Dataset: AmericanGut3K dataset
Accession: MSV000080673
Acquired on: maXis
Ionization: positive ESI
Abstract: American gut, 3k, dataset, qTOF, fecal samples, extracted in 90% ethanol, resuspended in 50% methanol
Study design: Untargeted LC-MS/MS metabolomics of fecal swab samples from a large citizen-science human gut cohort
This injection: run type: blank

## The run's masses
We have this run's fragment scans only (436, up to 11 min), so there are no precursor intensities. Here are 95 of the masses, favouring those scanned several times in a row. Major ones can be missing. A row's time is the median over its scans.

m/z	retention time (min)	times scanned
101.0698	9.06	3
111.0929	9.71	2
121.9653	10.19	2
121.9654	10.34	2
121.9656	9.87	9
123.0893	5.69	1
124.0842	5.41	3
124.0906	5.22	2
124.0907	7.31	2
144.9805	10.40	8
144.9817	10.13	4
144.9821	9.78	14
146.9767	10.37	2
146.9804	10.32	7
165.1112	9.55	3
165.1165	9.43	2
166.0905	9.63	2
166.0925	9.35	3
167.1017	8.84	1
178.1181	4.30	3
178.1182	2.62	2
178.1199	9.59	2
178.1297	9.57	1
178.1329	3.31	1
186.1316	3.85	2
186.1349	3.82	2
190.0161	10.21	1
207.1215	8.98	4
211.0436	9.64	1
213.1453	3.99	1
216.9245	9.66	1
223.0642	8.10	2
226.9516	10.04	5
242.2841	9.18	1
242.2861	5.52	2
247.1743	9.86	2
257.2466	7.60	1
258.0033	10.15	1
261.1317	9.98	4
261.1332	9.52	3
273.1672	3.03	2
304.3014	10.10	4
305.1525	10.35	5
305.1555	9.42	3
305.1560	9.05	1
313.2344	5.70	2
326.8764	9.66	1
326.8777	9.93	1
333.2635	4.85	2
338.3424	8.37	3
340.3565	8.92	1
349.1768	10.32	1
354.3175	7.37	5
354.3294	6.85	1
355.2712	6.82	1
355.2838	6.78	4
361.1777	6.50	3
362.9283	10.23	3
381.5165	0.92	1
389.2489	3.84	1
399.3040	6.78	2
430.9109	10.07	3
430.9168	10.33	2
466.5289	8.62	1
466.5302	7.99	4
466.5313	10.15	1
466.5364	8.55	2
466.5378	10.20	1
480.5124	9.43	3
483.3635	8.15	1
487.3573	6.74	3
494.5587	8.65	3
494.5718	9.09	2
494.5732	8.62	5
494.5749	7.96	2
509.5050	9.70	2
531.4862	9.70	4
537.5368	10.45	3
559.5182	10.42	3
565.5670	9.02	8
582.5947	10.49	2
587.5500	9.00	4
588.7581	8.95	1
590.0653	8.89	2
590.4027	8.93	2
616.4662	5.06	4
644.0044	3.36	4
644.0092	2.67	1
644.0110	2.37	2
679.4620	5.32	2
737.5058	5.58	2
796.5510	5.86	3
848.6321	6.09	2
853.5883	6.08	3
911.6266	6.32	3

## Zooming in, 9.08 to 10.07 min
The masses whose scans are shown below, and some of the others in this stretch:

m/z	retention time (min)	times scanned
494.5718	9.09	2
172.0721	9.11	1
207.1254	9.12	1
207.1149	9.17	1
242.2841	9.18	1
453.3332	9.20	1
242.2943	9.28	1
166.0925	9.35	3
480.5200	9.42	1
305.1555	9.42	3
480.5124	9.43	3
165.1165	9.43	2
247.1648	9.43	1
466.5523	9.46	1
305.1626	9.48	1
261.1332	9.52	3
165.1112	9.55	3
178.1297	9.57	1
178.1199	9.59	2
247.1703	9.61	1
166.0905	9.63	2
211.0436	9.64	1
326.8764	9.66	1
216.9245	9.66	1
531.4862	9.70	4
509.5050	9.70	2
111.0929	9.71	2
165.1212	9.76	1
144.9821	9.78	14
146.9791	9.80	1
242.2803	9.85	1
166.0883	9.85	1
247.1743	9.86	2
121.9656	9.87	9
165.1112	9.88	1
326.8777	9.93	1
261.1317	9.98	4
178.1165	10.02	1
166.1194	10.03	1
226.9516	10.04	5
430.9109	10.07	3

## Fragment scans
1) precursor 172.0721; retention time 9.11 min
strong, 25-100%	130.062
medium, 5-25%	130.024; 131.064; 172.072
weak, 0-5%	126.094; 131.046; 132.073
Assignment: Ion formula probably C6H10N3O3+.
Fragment ions:
  172.072 = precursor
  130.062 = C4H8N3O2+ (C2H2O lost)
  130.024 = C3H4N3O3+ (C3H6 lost)

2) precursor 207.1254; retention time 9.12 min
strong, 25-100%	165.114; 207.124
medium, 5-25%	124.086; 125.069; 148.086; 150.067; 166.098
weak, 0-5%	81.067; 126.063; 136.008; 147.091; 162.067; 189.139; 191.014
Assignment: Ion C10H15N4O+, likely [M+H]+ of C10H14N4O; structure open.

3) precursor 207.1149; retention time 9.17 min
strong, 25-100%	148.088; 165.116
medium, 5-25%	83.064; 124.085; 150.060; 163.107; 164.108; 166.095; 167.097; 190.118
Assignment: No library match. No confident formula. Precursor loses HNCO to 164.108.

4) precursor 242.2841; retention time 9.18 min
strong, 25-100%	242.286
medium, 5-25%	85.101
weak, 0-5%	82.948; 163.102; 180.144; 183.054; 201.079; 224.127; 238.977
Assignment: The ion is C16H36N+.

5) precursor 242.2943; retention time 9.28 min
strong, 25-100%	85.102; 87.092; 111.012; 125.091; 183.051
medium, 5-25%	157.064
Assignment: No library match. No confident formula.

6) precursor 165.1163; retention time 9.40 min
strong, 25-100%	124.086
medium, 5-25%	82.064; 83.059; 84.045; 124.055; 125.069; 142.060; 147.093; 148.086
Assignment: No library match. No confident formula.

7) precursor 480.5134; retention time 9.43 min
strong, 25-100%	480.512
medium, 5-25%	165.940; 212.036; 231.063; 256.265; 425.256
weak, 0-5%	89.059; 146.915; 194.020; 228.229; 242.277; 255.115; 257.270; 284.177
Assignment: Ion formula probably C32H66NO+.

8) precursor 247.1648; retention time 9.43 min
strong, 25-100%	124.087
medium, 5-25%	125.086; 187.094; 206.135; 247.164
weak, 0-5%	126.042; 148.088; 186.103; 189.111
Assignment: Ion formula probably C12H19N6+.
Fragment ions:
  247.164 = precursor
  148.088 = C8H10N3+ (C4H9N3 lost)
  124.087 = C6H10N3+

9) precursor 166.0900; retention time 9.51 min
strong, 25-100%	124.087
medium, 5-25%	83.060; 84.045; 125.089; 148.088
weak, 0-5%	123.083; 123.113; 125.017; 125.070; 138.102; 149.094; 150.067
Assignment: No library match. No confident formula.

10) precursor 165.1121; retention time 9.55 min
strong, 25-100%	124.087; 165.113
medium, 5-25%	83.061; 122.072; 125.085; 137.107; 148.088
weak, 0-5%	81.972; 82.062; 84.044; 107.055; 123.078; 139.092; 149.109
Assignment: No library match. No confident formula. Low-mass fragments fit 137.107 C8H13N2+, 83.061 C4H7N2+.

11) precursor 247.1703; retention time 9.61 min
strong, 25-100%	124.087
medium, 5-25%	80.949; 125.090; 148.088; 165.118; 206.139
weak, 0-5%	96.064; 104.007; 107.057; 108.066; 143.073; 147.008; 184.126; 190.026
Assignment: Ion formula probably C16H23O2+. A better scan would help confirm this.
Fragment ions:
  148.088 = C10H12O+•

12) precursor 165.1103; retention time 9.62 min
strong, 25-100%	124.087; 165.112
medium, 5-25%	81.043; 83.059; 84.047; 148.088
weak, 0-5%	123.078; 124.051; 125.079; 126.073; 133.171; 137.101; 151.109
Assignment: Ion formula probably C6H14N4Na+. The call may need more than this one scan.
Fragment ions:
  165.112 = precursor
  124.087 = C6H10N3+
  81.043 = C2H6N2Na+ (C4H8N2 lost)

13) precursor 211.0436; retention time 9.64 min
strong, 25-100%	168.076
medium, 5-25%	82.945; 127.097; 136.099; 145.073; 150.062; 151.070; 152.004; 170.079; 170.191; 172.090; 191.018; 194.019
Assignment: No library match. No confident formula.

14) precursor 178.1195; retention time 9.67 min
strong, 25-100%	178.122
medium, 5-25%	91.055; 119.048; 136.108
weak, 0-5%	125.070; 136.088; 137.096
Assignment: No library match. No confident formula. Precursor loses C2H2O to 136.108.

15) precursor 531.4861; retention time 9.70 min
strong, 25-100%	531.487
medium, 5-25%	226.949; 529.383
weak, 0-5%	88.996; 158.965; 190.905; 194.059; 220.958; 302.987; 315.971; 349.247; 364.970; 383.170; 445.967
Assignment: The ion is C32H64N2NaO2+. This ion alone may not settle the call.

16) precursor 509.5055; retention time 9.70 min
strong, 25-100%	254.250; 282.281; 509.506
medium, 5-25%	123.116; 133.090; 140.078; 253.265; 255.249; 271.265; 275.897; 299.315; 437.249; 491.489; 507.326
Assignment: Ion formula probably C32H65N2O2+. A better scan would help confirm this.

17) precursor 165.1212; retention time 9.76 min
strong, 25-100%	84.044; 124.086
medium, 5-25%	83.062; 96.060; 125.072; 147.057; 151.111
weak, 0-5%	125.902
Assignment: Ion formula probably C9H14N3+. What was isolated is the M+1 isotope of that ion.

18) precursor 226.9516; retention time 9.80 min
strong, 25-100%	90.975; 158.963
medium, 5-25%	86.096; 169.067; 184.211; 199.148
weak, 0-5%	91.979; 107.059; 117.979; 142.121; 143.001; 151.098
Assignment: Reads as salt cluster ion.

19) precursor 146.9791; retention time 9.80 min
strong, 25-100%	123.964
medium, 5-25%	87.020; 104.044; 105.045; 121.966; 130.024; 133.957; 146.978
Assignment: Reads as inorganic or metal-containing ion.

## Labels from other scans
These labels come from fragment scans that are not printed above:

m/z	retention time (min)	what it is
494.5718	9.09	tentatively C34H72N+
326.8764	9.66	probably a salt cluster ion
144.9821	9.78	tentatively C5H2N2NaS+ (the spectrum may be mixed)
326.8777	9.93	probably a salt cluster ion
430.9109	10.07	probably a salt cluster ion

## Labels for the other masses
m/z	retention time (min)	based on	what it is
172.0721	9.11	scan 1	tentatively C6H10N3O3+
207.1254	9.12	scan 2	probably C10H14N4O [M+H]+
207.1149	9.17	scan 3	unlabelled
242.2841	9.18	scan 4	probably C16H36N+
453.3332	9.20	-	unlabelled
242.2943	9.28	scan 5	unlabelled
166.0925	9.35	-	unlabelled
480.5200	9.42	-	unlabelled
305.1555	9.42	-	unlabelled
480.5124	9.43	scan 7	tentatively C32H66NO+
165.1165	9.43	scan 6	unlabelled
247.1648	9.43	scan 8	tentatively C12H19N6+
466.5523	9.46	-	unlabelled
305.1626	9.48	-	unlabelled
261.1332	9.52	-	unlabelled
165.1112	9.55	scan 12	tentatively C6H14N4Na+
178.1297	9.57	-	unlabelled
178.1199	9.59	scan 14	unlabelled
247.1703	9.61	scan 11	tentatively C16H23O2+
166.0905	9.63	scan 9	unlabelled
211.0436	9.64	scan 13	unlabelled
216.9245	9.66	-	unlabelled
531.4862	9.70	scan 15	probably C32H64N2NaO2+
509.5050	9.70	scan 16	tentatively C32H65N2O2+
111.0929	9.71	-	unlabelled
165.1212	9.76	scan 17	perhaps an isotope peak of C9H14N3+
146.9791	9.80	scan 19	probably an inorganic or metal-containing ion
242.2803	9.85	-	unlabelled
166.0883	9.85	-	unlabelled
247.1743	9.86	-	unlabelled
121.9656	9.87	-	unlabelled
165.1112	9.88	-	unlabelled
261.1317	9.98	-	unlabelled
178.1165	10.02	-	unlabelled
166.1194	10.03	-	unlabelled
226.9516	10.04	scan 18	probably a salt cluster ion